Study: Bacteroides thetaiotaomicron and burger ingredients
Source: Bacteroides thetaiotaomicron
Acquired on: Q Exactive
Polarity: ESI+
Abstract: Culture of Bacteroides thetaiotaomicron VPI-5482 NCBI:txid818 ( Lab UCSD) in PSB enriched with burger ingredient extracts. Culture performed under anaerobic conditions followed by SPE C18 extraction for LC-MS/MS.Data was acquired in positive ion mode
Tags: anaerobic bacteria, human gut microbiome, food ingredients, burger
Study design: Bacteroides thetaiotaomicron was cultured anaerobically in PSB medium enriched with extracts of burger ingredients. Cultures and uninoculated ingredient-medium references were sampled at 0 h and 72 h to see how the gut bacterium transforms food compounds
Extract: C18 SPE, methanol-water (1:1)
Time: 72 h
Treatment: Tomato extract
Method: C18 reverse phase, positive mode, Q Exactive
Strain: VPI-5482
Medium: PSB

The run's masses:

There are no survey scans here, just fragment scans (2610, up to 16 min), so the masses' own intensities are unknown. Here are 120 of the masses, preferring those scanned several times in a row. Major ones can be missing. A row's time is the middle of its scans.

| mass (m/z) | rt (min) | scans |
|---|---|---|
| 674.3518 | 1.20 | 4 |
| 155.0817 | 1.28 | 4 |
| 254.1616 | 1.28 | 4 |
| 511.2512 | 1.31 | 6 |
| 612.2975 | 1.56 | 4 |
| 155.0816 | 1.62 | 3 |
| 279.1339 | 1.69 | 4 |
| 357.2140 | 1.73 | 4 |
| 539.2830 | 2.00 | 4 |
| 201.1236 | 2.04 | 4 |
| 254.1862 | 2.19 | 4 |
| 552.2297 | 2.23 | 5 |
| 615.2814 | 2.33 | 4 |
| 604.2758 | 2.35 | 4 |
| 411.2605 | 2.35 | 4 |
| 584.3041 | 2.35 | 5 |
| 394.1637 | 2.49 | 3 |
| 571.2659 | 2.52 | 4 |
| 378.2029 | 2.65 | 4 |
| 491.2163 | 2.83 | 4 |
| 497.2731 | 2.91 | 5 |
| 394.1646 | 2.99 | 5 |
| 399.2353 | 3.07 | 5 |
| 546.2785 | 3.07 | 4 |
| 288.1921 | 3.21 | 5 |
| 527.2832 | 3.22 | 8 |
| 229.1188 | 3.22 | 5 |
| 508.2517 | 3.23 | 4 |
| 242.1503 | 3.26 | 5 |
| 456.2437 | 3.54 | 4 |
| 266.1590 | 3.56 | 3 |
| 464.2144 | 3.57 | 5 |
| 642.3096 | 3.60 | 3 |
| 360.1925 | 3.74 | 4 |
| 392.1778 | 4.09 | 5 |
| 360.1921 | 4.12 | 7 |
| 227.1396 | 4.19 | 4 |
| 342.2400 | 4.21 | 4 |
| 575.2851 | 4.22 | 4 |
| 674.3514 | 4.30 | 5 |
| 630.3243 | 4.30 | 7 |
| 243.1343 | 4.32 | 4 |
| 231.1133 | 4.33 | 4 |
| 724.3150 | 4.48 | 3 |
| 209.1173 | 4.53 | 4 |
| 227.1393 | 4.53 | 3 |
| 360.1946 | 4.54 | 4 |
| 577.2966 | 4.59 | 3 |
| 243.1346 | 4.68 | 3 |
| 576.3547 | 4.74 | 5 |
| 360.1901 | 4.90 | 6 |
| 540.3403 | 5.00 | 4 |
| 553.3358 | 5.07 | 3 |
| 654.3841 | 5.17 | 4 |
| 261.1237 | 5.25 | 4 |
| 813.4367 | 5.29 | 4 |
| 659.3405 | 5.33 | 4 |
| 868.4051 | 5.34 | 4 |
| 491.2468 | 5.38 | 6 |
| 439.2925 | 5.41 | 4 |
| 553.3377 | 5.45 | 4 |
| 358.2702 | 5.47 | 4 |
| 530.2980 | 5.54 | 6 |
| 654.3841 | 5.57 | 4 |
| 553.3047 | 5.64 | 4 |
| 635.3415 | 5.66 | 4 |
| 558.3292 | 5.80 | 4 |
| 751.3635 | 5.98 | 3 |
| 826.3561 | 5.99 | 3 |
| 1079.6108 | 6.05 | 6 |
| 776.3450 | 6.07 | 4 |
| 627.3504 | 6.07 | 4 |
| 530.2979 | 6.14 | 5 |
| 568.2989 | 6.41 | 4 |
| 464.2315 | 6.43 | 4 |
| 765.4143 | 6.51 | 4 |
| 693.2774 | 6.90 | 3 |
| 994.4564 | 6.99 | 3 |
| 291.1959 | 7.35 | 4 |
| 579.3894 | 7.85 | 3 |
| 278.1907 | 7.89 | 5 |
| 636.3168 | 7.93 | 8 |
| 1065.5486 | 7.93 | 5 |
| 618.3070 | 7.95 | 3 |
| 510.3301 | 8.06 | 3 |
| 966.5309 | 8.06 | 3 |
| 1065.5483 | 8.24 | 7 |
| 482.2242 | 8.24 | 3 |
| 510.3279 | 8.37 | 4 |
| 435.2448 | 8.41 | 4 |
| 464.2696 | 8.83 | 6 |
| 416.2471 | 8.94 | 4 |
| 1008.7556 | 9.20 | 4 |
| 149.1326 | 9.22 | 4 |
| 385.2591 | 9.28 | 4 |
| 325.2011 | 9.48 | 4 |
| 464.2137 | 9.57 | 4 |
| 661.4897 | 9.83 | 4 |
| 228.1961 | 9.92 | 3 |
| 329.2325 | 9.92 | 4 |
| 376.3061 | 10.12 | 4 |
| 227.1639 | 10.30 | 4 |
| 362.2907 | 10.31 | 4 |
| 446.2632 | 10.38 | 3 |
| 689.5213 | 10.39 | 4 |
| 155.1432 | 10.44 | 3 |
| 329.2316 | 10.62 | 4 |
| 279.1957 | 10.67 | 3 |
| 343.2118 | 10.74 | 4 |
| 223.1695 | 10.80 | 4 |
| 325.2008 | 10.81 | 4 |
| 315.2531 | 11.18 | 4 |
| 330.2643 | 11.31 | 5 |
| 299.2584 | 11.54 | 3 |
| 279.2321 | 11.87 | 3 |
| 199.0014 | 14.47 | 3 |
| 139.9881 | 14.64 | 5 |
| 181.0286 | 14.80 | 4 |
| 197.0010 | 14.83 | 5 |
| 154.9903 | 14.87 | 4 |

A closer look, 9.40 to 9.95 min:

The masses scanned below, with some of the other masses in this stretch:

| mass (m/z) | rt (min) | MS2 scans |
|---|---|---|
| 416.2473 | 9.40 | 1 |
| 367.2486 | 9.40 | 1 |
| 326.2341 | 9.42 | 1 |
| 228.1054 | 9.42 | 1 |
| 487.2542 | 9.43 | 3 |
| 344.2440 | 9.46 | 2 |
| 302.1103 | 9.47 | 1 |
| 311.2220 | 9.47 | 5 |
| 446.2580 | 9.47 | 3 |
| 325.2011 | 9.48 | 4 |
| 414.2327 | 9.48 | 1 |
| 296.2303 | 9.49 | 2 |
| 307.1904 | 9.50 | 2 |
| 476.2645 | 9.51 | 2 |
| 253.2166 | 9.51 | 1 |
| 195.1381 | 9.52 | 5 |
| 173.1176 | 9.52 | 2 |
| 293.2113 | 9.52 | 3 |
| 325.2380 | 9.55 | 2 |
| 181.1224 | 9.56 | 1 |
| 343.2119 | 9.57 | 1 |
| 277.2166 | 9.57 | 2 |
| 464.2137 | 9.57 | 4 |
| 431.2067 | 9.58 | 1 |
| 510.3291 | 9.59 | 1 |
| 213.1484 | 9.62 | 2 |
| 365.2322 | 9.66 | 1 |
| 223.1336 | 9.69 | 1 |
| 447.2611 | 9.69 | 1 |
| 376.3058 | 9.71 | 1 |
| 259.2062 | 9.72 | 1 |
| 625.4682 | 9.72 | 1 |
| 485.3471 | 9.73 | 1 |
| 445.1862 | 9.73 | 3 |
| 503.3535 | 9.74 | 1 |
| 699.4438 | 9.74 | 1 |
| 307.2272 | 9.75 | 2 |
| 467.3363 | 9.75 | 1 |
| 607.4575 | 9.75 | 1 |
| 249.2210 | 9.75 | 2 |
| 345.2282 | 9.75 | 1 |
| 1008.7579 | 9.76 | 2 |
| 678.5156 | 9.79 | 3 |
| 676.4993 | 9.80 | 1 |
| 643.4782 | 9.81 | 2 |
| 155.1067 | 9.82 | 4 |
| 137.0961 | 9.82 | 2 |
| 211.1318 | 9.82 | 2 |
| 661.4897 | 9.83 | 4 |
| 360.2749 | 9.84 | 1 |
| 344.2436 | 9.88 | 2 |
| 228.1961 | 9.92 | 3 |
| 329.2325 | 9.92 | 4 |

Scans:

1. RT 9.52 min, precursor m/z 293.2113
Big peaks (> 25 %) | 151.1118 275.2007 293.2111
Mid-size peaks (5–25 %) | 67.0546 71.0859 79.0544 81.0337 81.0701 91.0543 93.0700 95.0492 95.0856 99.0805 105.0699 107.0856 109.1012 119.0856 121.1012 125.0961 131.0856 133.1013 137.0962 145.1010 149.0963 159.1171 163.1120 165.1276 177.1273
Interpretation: The ion is C18H29O3+. Confidence 1.00.
Fragment ions: 67.0546 = C5H7+ | 71.0859 = C5H11+ | 79.0544 = C6H7+ | 81.0337 = C5H5O+ | 81.0701 = C6H9+ | 91.0543 = C7H7+ | 93.0700 = C7H9+ | 95.0492 = C6H7O+ | 95.0856 = C7H11+ | 99.0805 = C6H11O+ | 105.0699 = C8H9+ | 107.0856 = C8H11+ | 109.1012 = C8H13+ | 119.0856 = C9H11+ | 121.1012 = C9H13+ | 125.0961 = C8H13O+ | 131.0856 = C10H11+ | 133.1013 = C10H13+ | 137.0962 = C9H13O+ | 145.1010 = C11H13+ | 149.0963 = C10H13O+ | 151.1118 = C10H15O+ | 159.1171 = C12H15+ | 163.1120 = C11H15O+ | 165.1276 = C11H17O+ | 177.1273 = C12H17O+ | 275.2007 = C18H27O2+ | 293.2111 = C18H29O3+ precursor

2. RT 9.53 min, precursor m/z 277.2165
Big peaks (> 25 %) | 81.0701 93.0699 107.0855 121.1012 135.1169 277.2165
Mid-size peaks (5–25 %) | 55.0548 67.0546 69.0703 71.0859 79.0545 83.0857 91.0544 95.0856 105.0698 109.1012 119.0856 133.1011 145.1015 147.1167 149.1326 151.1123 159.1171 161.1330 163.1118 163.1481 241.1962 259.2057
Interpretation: The ion is C18H29O2+. Confidence 1.00.
Fragment ions: 55.0548 = C4H7+ | 67.0546 = C5H7+ | 69.0703 = C5H9+ | 71.0859 = C5H11+ | 79.0545 = C6H7+ | 81.0701 = C6H9+ | 83.0857 = C6H11+ | 91.0544 = C7H7+ | 93.0699 = C7H9+ | 95.0856 = C7H11+ | 105.0698 = C8H9+ | 107.0855 = C8H11+ | 109.1012 = C8H13+ | 119.0856 = C9H11+ | 121.1012 = C9H13+ | 133.1011 = C10H13+ | 135.1169 = C10H15+ | 145.1015 = C11H13+ | 147.1167 = C11H15+ | 149.1326 = C11H17+ | 151.1123 = C10H15O+ | 159.1171 = C12H15+ | 161.1330 = C12H17+ | 163.1118 = C11H15O+ | 163.1481 = C12H19+ | 241.1962 = C18H25+ | 259.2057 = C18H27O+ | 277.2165 = C18H29O2+ precursor

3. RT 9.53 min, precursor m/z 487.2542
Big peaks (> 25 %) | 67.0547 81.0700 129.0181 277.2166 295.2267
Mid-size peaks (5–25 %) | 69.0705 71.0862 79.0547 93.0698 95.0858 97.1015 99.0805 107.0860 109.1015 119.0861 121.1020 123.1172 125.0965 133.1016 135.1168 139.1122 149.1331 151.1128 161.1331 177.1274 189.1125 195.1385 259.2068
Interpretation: The ion is C24H39O10+. Confidence 0.92.
Fragment ions: 67.0547 = C5H7+ | 69.0705 = C5H9+ | 71.0862 = C5H11+ | 79.0547 = C6H7+ | 81.0700 = C6H9+ | 93.0698 = C7H9+ | 95.0858 = C7H11+ | 97.1015 = C7H13+ | 99.0805 = C6H11O+ | 107.0860 = C8H11+ | 109.1015 = C8H13+ | 119.0861 = C9H11+ | 121.1020 = C9H13+ | 123.1172 = C9H15+ | 125.0965 = C8H13O+ | 129.0181 = C5H5O4+ | 133.1016 = C10H13+ | 135.1168 = C10H15+ | 139.1122 = C9H15O+ | 149.1331 = C11H17+ | 151.1128 = C10H15O+ | 161.1331 = C12H17+ | 177.1274 = C12H17O+ | 189.1125 = C9H17O4+ | 195.1385 = C12H19O2+ | 259.2068 = C18H27O+ | 277.2166 = C18H29O2+ | 295.2267 = C18H31O3+

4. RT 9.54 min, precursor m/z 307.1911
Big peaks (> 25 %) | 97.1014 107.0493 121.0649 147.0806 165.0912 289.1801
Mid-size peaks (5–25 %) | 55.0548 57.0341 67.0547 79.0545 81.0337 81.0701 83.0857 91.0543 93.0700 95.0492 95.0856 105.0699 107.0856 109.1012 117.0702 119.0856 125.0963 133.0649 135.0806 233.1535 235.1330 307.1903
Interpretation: The ion is C18H27O4+. Confidence 1.00.
Fragment ions: 55.0548 = C4H7+ | 57.0341 = C3H5O+ | 67.0547 = C5H7+ | 79.0545 = C6H7+ | 81.0337 = C5H5O+ | 81.0701 = C6H9+ | 83.0857 = C6H11+ | 91.0543 = C7H7+ | 93.0700 = C7H9+ | 95.0492 = C6H7O+ | 95.0856 = C7H11+ | 97.1014 = C7H13+ | 105.0699 = C8H9+ | 107.0493 = C7H7O+ | 107.0856 = C8H11+ | 109.1012 = C8H13+ | 117.0702 = C9H9+ | 119.0856 = C9H11+ | 121.0649 = C8H9O+ | 125.0963 = C8H13O+ | 133.0649 = C9H9O+ | 135.0806 = C9H11O+ | 147.0806 = C10H11O+ | 165.0912 = C10H13O2+ | 233.1535 = C15H21O2+ | 235.1330 = C14H19O3+ | 289.1801 = C18H25O3+ | 307.1903 = C18H27O4+ precursor

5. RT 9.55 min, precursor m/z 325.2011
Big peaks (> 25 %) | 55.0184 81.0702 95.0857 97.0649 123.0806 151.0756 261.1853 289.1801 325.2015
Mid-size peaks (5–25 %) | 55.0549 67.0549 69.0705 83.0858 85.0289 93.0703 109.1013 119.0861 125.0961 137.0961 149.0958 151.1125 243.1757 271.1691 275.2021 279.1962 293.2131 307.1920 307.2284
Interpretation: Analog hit: FA 18:2;O3 | [M+H-2H2O]+ | delta +31.9898 | +O2. Ion formula C18H29O5+. The link is tentative.
Fragment ions: 55.0184 = C3H3O+ | 55.0549 = C4H7+ | 67.0549 = C5H7+ | 69.0705 = C5H9+ | 81.0702 = C6H9+ | 83.0858 = C6H11+ | 93.0703 = C7H9+ | 95.0857 = C7H11+ | 97.0649 = C6H9O+ | 109.1013 = C8H13+ | 119.0861 = C9H11+ | 123.0806 = C8H11O+ | 125.0961 = C8H13O+ | 137.0961 = C9H13O+ | 149.0958 = C10H13O+ | 151.0756 = C9H11O2+ | 151.1125 = C10H15O+ | 261.1853 = C17H25O2+ | 271.1691 = C18H23O2+ | 279.1962 = C17H27O3+ | 289.1801 = C18H25O3+ | 307.1920 = C18H27O4+ | 325.2015 = C18H29O5+ precursor

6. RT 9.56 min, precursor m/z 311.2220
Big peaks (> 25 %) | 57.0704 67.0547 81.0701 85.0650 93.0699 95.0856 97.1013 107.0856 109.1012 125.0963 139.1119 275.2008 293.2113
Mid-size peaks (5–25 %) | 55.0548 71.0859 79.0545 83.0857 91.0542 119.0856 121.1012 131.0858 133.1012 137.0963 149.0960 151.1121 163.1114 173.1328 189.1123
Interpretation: The ion is C18H31O4+. Confidence 1.00. Likely class: Fatty Acyls.
Fragment ions: 55.0548 = C4H7+ | 57.0704 = C4H9+ | 67.0547 = C5H7+ | 71.0859 = C5H11+ | 79.0545 = C6H7+ | 81.0701 = C6H9+ | 83.0857 = C6H11+ | 85.0650 = C5H9O+ | 91.0542 = C7H7+ | 93.0699 = C7H9+ | 95.0856 = C7H11+ | 97.1013 = C7H13+ | 107.0856 = C8H11+ | 109.1012 = C8H13+ | 119.0856 = C9H11+ | 121.1012 = C9H13+ | 125.0963 = C8H13O+ | 131.0858 = C10H11+ | 133.1012 = C10H13+ | 137.0963 = C9H13O+ | 139.1119 = C9H15O+ | 149.0960 = C10H13O+ | 151.1121 = C10H15O+ | 163.1114 = C11H15O+ | 189.1123 = C9H17O4+ | 275.2008 = C18H27O2+ | 293.2113 = C18H29O3+

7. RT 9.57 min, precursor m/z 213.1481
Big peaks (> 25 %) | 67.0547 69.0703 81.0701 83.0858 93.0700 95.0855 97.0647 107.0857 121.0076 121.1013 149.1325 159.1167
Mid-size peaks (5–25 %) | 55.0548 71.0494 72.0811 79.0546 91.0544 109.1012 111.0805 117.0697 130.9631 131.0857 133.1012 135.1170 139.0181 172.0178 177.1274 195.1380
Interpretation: The ion is C12H21O3+. Confidence 1.00.
Fragment ions: 55.0548 = C4H7+ | 67.0547 = C5H7+ | 69.0703 = C5H9+ | 71.0494 = C4H7O+ | 79.0546 = C6H7+ | 81.0701 = C6H9+ | 83.0858 = C6H11+ | 91.0544 = C7H7+ | 93.0700 = C7H9+ | 95.0855 = C7H11+ | 97.0647 = C6H9O+ | 107.0857 = C8H11+ | 109.1012 = C8H13+ | 111.0805 = C7H11O+ | 117.0697 = C9H9+ | 121.1013 = C9H13+ | 131.0857 = C10H11+ | 133.1012 = C10H13+ | 135.1170 = C10H15+ | 149.1325 = C11H17+ | 159.1167 = C12H15+ | 177.1274 = C12H17O+ | 195.1380 = C12H19O2+

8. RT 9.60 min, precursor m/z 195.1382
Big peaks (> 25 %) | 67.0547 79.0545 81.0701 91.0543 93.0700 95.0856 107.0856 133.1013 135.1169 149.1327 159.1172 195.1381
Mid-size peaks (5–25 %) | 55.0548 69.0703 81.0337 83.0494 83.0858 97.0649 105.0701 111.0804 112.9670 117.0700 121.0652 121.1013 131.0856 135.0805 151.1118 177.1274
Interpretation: The ion is C12H19O2+. Confidence 1.00.
Fragment ions: 55.0548 = C4H7+ | 67.0547 = C5H7+ | 69.0703 = C5H9+ | 79.0545 = C6H7+ | 81.0337 = C5H5O+ | 81.0701 = C6H9+ | 83.0494 = C5H7O+ | 83.0858 = C6H11+ | 91.0543 = C7H7+ | 93.0700 = C7H9+ | 95.0856 = C7H11+ | 97.0649 = C6H9O+ | 105.0701 = C8H9+ | 107.0856 = C8H11+ | 111.0804 = C7H11O+ | 117.0700 = C9H9+ | 121.0652 = C8H9O+ | 121.1013 = C9H13+ | 131.0856 = C10H11+ | 133.1013 = C10H13+ | 135.0805 = C9H11O+ | 135.1169 = C10H15+ | 149.1327 = C11H17+ | 151.1118 = C10H15O+ | 159.1172 = C12H15+ | 177.1274 = C12H17O+ | 195.1381 = C12H19O2+ precursor

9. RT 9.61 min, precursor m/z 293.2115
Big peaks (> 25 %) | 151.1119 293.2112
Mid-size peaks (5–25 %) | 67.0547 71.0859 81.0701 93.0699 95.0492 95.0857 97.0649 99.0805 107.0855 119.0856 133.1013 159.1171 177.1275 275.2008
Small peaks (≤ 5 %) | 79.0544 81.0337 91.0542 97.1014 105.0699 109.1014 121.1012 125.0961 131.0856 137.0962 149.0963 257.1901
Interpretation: The ion is C18H29O3+. Confidence 1.00.
Fragment ions: 67.0547 = C5H7+ | 71.0859 = C5H11+ | 79.0544 = C6H7+ | 81.0337 = C5H5O+ | 81.0701 = C6H9+ | 91.0542 = C7H7+ | 93.0699 = C7H9+ | 95.0492 = C6H7O+ | 95.0857 = C7H11+ | 97.0649 = C6H9O+ | 97.1014 = C7H13+ | 99.0805 = C6H11O+ | 105.0699 = C8H9+ | 107.0855 = C8H11+ | 109.1014 = C8H13+ | 119.0856 = C9H11+ | 121.1012 = C9H13+ | 125.0961 = C8H13O+ | 133.1013 = C10H13+ | 137.0962 = C9H13O+ | 151.1119 = C10H15O+ | 159.1171 = C12H15+ | 177.1275 = C12H17O+ | 257.1901 = C18H25O+ | 275.2008 = C18H27O2+ | 293.2112 = C18H29O3+ precursor

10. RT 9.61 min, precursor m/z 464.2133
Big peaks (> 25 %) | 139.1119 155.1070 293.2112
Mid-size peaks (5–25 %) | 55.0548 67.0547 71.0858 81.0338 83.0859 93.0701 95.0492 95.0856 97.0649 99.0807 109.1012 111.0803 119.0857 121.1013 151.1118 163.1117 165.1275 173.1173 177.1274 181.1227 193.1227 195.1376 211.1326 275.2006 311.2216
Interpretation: Ion C20H34NO11+; neutral C20H30O11, RDBE 6; structure open.
Fragment ions: 55.0548 = C4H7+ | 67.0547 = C5H7+ | 71.0858 = C5H11+ | 81.0338 = C5H5O+ | 83.0859 = C6H11+ | 93.0701 = C7H9+ | 95.0492 = C6H7O+ | 95.0856 = C7H11+ | 97.0649 = C6H9O+ | 99.0807 = C6H11O+ | 109.1012 = C8H13+ | 111.0803 = C7H11O+ | 119.0857 = C9H11+ | 121.1013 = C9H13+ | 139.1119 = C9H15O+ | 151.1118 = C10H15O+ | 155.1070 = C9H15O2+ | 163.1117 = C11H15O+ | 165.1275 = C11H17O+ | 173.1173 = C9H17O3+ | 177.1274 = C12H17O+ | 181.1227 = C11H17O2+ | 193.1227 = C12H17O2+ | 195.1376 = C12H19O2+ | 211.1326 = C12H19O3+ | 275.2006 = C18H27O2+ | 293.2112 = C18H29O3+ | 311.2216 = C18H31O4+

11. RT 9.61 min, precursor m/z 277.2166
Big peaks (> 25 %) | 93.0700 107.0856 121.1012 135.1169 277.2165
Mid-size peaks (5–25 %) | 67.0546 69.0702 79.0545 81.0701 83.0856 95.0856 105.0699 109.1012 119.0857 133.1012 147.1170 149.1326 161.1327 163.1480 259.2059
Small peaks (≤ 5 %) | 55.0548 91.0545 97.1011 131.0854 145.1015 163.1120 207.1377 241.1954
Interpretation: The ion is C18H29O2+. Confidence 1.00.
Fragment ions: 55.0548 = C4H7+ | 67.0546 = C5H7+ | 69.0702 = C5H9+ | 79.0545 = C6H7+ | 81.0701 = C6H9+ | 83.0856 = C6H11+ | 91.0545 = C7H7+ | 93.0700 = C7H9+ | 95.0856 = C7H11+ | 97.1011 = C7H13+ | 105.0699 = C8H9+ | 107.0856 = C8H11+ | 109.1012 = C8H13+ | 119.0857 = C9H11+ | 121.1012 = C9H13+ | 131.0854 = C10H11+ | 133.1012 = C10H13+ | 135.1169 = C10H15+ | 145.1015 = C11H13+ | 147.1170 = C11H15+ | 149.1326 = C11H17+ | 161.1327 = C12H17+ | 163.1120 = C11H15O+ | 163.1480 = C12H19+ | 207.1377 = C13H19O2+ | 241.1954 = C18H25+ | 259.2059 = C18H27O+ | 277.2165 = C18H29O2+ precursor

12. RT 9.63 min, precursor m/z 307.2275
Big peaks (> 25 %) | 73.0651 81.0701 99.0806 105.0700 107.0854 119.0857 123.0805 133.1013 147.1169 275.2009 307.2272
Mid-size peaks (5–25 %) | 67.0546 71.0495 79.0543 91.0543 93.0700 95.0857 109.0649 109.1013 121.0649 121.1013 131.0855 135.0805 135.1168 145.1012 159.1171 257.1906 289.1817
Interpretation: The ion is C19H31O3+. Confidence 1.00.
Fragment ions: 67.0546 = C5H7+ | 71.0495 = C4H7O+ | 73.0651 = C4H9O+ | 79.0543 = C6H7+ | 81.0701 = C6H9+ | 91.0543 = C7H7+ | 93.0700 = C7H9+ | 95.0857 = C7H11+ | 99.0806 = C6H11O+ | 105.0700 = C8H9+ | 107.0854 = C8H11+ | 109.0649 = C7H9O+ | 109.1013 = C8H13+ | 119.0857 = C9H11+ | 121.0649 = C8H9O+ | 121.1013 = C9H13+ | 123.0805 = C8H11O+ | 131.0855 = C10H11+ | 133.1013 = C10H13+ | 135.0805 = C9H11O+ | 135.1168 = C10H15+ | 145.1012 = C11H13+ | 147.1169 = C11H15+ | 159.1171 = C12H15+ | 257.1906 = C18H25O+ | 275.2009 = C18H27O2+ | 307.2272 = C19H31O3+ precursor

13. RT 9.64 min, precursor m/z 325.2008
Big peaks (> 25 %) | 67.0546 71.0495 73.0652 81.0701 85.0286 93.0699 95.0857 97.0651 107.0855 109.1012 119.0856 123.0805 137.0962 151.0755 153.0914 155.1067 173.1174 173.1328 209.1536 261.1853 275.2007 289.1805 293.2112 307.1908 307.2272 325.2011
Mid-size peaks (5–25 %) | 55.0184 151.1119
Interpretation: The ion is C18H29O5+. Confidence 1.00.
Fragment ions: 55.0184 = C3H3O+ | 67.0546 = C5H7+ | 71.0495 = C4H7O+ | 73.0652 = C4H9O+ | 81.0701 = C6H9+ | 85.0286 = C4H5O2+ | 93.0699 = C7H9+ | 95.0857 = C7H11+ | 97.0651 = C6H9O+ | 107.0855 = C8H11+ | 109.1012 = C8H13+ | 119.0856 = C9H11+ | 123.0805 = C8H11O+ | 137.0962 = C9H13O+ | 151.0755 = C9H11O2+ | 151.1119 = C10H15O+ | 153.0914 = C9H13O2+ | 155.1067 = C9H15O2+ | 173.1174 = C9H17O3+ | 173.1328 = C13H17+ | 209.1536 = C13H21O2+ | 261.1853 = C17H25O2+ | 289.1805 = C18H25O3+ | 307.1908 = C18H27O4+ | 325.2011 = C18H29O5+ precursor

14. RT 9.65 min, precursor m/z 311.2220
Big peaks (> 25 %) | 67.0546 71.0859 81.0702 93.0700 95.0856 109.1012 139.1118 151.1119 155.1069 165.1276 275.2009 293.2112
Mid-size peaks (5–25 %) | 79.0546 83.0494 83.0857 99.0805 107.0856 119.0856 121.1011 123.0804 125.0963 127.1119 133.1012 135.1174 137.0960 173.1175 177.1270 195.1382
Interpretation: The ion is C18H31O4+. Confidence 1.00.
Fragment ions: 67.0546 = C5H7+ | 71.0859 = C5H11+ | 79.0546 = C6H7+ | 81.0702 = C6H9+ | 83.0494 = C5H7O+ | 83.0857 = C6H11+ | 93.0700 = C7H9+ | 95.0856 = C7H11+ | 99.0805 = C6H11O+ | 107.0856 = C8H11+ | 109.1012 = C8H13+ | 119.0856 = C9H11+ | 121.1011 = C9H13+ | 123.0804 = C8H11O+ | 125.0963 = C8H13O+ | 127.1119 = C8H15O+ | 133.1012 = C10H13+ | 135.1174 = C10H15+ | 137.0960 = C9H13O+ | 139.1118 = C9H15O+ | 151.1119 = C10H15O+ | 155.1069 = C9H15O2+ | 165.1276 = C11H17O+ | 173.1175 = C9H17O3+ | 177.1270 = C12H17O+ | 195.1382 = C12H19O2+ | 275.2009 = C18H27O2+ | 293.2112 = C18H29O3+

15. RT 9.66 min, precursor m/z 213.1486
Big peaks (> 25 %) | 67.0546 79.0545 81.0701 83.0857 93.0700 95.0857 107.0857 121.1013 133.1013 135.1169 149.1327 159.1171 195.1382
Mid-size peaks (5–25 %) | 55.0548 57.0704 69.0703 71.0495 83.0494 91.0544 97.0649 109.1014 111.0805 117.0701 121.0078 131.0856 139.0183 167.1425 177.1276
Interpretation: The ion is C12H21O3+. Confidence 1.00.
Fragment ions: 55.0548 = C4H7+ | 57.0704 = C4H9+ | 67.0546 = C5H7+ | 69.0703 = C5H9+ | 71.0495 = C4H7O+ | 79.0545 = C6H7+ | 81.0701 = C6H9+ | 83.0494 = C5H7O+ | 83.0857 = C6H11+ | 91.0544 = C7H7+ | 93.0700 = C7H9+ | 95.0857 = C7H11+ | 97.0649 = C6H9O+ | 107.0857 = C8H11+ | 109.1014 = C8H13+ | 111.0805 = C7H11O+ | 117.0701 = C9H9+ | 121.1013 = C9H13+ | 131.0856 = C10H11+ | 133.1013 = C10H13+ | 135.1169 = C10H15+ | 149.1327 = C11H17+ | 159.1171 = C12H15+ | 167.1425 = C11H19O+ | 177.1276 = C12H17O+ | 195.1382 = C12H19O2+

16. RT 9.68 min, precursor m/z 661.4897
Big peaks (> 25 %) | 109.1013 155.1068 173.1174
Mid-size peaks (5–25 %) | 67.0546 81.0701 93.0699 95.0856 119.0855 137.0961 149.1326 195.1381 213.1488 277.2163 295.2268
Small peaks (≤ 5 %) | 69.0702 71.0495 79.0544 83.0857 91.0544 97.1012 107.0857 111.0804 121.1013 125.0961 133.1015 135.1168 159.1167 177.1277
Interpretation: The ion is C36H69O10+. Confidence 0.92.
Fragment ions: 67.0546 = C5H7+ | 81.0701 = C6H9+ | 83.0857 = C6H11+ | 93.0699 = C7H9+ | 95.0856 = C7H11+ | 109.1013 = C8H13+ | 119.0855 = C9H11+ | 135.1168 = C10H15+ | 137.0961 = C9H13O+ | 149.1326 = C11H17+ | 155.1068 = C9H15O2+ | 159.1167 = C12H15+ | 173.1174 = C9H17O3+ | 195.1381 = C12H19O2+ | 213.1488 = C12H21O3+ | 277.2163 = C18H29O2+ | 295.2268 = C18H31O3+

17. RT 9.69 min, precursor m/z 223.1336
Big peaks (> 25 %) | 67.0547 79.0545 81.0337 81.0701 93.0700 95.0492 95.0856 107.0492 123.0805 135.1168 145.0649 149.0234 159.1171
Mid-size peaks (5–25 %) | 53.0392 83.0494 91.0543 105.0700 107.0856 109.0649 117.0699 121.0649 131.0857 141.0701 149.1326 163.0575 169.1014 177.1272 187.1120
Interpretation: The ion is C13H19O3+. Confidence 1.00.
Fragment ions: 53.0392 = C4H5+ | 67.0547 = C5H7+ | 79.0545 = C6H7+ | 81.0337 = C5H5O+ | 81.0701 = C6H9+ | 83.0494 = C5H7O+ | 91.0543 = C7H7+ | 93.0700 = C7H9+ | 95.0492 = C6H7O+ | 95.0856 = C7H11+ | 105.0700 = C8H9+ | 107.0492 = C7H7O+ | 107.0856 = C8H11+ | 109.0649 = C7H9O+ | 117.0699 = C9H9+ | 121.0649 = C8H9O+ | 123.0805 = C8H11O+ | 131.0857 = C10H11+ | 135.1168 = C10H15+ | 141.0701 = C11H9+ | 145.0649 = C10H9O+ | 149.1326 = C11H17+ | 159.1171 = C12H15+ | 169.1014 = C13H13+ | 177.1272 = C12H17O+ | 187.1120 = C13H15O+

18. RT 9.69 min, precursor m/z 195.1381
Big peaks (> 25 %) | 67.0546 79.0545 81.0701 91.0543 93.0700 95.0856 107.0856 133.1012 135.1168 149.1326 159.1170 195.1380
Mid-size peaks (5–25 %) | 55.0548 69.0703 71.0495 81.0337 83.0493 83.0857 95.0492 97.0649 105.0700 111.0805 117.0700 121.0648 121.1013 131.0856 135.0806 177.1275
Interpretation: The ion is C12H19O2+. Confidence 1.00.
Fragment ions: 55.0548 = C4H7+ | 67.0546 = C5H7+ | 69.0703 = C5H9+ | 71.0495 = C4H7O+ | 79.0545 = C6H7+ | 81.0337 = C5H5O+ | 81.0701 = C6H9+ | 83.0493 = C5H7O+ | 83.0857 = C6H11+ | 91.0543 = C7H7+ | 93.0700 = C7H9+ | 95.0492 = C6H7O+ | 95.0856 = C7H11+ | 97.0649 = C6H9O+ | 105.0700 = C8H9+ | 107.0856 = C8H11+ | 111.0805 = C7H11O+ | 117.0700 = C9H9+ | 121.0648 = C8H9O+ | 121.1013 = C9H13+ | 131.0856 = C10H11+ | 133.1012 = C10H13+ | 135.0806 = C9H11O+ | 135.1168 = C10H15+ | 149.1326 = C11H17+ | 159.1170 = C12H15+ | 177.1275 = C12H17O+ | 195.1380 = C12H19O2+ precursor

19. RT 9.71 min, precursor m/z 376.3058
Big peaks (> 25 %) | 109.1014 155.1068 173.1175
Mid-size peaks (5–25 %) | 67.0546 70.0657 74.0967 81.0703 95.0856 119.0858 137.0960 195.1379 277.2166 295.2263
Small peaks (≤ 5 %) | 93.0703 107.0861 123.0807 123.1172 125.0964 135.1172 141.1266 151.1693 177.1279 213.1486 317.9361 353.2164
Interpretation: Likely formula C20H38O5 ([M+NH4]+, ion C20H42NO5+). Confidence 0.95. Likely class: Fatty Acyls.
Fragment ions: 67.0546 = C5H7+ | 81.0703 = C6H9+ | 95.0856 = C7H11+ | 109.1014 = C8H13+ | 119.0858 = C9H11+ | 137.0960 = C9H13O+ | 155.1068 = C9H15O2+ | 173.1175 = C9H17O3+ | 195.1379 = C12H19O2+ | 277.2166 = C18H29O2+ | 295.2263 = C18H31O3+

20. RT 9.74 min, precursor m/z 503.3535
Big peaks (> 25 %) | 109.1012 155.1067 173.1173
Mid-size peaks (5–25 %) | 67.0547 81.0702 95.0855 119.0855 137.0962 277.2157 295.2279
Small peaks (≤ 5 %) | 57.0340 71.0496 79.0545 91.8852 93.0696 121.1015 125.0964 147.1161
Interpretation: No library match. Tentative formulas, best first: C34H47O3+, score 0.53. If C34H47O3+: peaks explained: 295.2279 C18H31O3+, 277.2157 C18H29O2+, 173.1173 C9H17O3+, 155.1067 C9H15O2+, 137.0962 C9H13O+, 119.0855 C9H11+, 109.1012 C8H13+, 95.0855 C7H11+, 81.0702 C6H9+, 67.0547 C5H7+.

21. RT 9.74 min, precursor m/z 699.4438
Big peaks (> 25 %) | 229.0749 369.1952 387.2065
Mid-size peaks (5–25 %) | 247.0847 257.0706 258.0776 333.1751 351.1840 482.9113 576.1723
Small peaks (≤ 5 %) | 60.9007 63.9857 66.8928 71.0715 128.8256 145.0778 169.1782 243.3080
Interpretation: Tentative composition C36H68KO10+. This ion alone may not settle the call. Some main peaks are unassigned, so the spectrum may be mixed.

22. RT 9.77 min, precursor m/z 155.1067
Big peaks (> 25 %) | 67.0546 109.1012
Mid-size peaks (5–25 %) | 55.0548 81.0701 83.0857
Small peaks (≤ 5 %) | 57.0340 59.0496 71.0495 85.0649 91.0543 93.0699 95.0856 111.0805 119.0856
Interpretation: The ion is C9H15O2+. Confidence 1.00.
Fragment ions: 55.0548 = C4H7+ | 59.0496 = C3H7O+ | 67.0546 = C5H7+ | 81.0701 = C6H9+ | 83.0857 = C6H11+ | 91.0543 = C7H7+ | 109.1012 = C8H13+ | 111.0805 = C7H11O+

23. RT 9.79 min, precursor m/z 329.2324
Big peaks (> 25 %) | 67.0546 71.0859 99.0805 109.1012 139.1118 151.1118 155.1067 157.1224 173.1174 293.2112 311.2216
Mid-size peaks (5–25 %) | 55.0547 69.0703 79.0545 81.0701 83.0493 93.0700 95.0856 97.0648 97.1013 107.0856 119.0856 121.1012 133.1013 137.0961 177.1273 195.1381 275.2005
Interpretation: The ion is C18H33O5+. Confidence 1.00.
Fragment ions: 55.0547 = C4H7+ | 67.0546 = C5H7+ | 69.0703 = C5H9+ | 71.0859 = C5H11+ | 79.0545 = C6H7+ | 81.0701 = C6H9+ | 83.0493 = C5H7O+ | 93.0700 = C7H9+ | 95.0856 = C7H11+ | 97.0648 = C6H9O+ | 97.1013 = C7H13+ | 99.0805 = C6H11O+ | 107.0856 = C8H11+ | 109.1012 = C8H13+ | 119.0856 = C9H11+ | 121.1012 = C9H13+ | 133.1013 = C10H13+ | 137.0961 = C9H13O+ | 139.1118 = C9H15O+ | 151.1118 = C10H15O+ | 155.1067 = C9H15O2+ | 157.1224 = C9H17O2+ | 173.1174 = C9H17O3+ | 177.1273 = C12H17O+ | 195.1381 = C12H19O2+ | 275.2005 = C18H27O2+ | 293.2112 = C18H29O3+ | 311.2216 = C18H31O4+

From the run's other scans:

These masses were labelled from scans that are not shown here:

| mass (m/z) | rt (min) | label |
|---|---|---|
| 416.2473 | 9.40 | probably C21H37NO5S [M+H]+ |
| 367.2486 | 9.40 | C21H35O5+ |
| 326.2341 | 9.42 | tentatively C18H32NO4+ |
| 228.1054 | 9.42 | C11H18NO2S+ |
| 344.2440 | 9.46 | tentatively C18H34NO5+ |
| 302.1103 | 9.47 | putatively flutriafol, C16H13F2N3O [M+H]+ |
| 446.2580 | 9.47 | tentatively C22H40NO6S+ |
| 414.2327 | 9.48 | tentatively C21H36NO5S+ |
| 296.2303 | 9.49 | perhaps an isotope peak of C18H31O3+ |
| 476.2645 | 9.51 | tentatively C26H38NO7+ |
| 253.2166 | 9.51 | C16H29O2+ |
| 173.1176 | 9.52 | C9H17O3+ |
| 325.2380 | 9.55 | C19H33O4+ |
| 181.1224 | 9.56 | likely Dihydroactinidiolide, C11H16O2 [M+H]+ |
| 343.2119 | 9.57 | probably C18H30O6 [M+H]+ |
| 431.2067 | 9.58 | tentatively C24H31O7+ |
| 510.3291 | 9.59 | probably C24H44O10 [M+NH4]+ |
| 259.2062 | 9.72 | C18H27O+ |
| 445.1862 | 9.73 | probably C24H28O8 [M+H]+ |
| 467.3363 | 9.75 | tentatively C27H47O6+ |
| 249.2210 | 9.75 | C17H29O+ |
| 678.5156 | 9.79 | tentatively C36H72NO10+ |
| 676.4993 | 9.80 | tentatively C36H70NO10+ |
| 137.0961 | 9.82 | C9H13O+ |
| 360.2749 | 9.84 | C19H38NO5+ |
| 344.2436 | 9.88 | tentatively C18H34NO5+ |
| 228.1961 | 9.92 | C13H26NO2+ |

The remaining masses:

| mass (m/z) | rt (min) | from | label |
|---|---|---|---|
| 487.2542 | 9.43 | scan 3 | C24H39O10+ |
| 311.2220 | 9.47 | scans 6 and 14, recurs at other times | C18H31O4+ (perhaps background, or a peak's tail) |
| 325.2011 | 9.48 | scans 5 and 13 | C18H29O5+ |
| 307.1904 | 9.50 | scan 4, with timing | probably [M+H-2H2O]+ of the molecule that gives 343.2119 (C18H30O6) |
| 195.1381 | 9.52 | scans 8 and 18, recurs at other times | C12H19O2+ (perhaps background, or a peak's tail) |
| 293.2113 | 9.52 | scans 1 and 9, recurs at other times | C18H29O3+ (perhaps background, or a peak's tail) |
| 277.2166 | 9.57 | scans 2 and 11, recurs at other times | C18H29O2+ (perhaps background, or a peak's tail) |
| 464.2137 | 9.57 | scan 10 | C20H34NO11+ |
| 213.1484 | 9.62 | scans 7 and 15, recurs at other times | C12H21O3+ (perhaps background, or a peak's tail) |
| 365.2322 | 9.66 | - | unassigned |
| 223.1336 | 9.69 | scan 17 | C13H19O3+ |
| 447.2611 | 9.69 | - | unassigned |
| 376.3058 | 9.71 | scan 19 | probably C20H38O5 [M+NH4]+ |
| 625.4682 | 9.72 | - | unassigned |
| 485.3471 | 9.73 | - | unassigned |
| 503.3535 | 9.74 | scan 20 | unassigned |
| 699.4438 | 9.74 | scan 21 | tentatively C36H68KO10+ (the spectrum may be mixed) |
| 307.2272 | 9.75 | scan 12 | C19H31O3+ |
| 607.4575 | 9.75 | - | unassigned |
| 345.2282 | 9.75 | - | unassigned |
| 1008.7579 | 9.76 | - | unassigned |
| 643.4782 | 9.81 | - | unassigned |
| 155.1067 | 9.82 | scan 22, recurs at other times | C9H15O2+ (perhaps background, or a peak's tail) |
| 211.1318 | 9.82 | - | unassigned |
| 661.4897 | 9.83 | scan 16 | C36H69O10+ |
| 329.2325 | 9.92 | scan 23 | C18H33O5+ |

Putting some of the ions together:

- At 9.57 min, 2 masses probably come from one molecule, C18H30O6: 343.2119 [M+H]+ and 307.1904 [M+H-2H2O]+.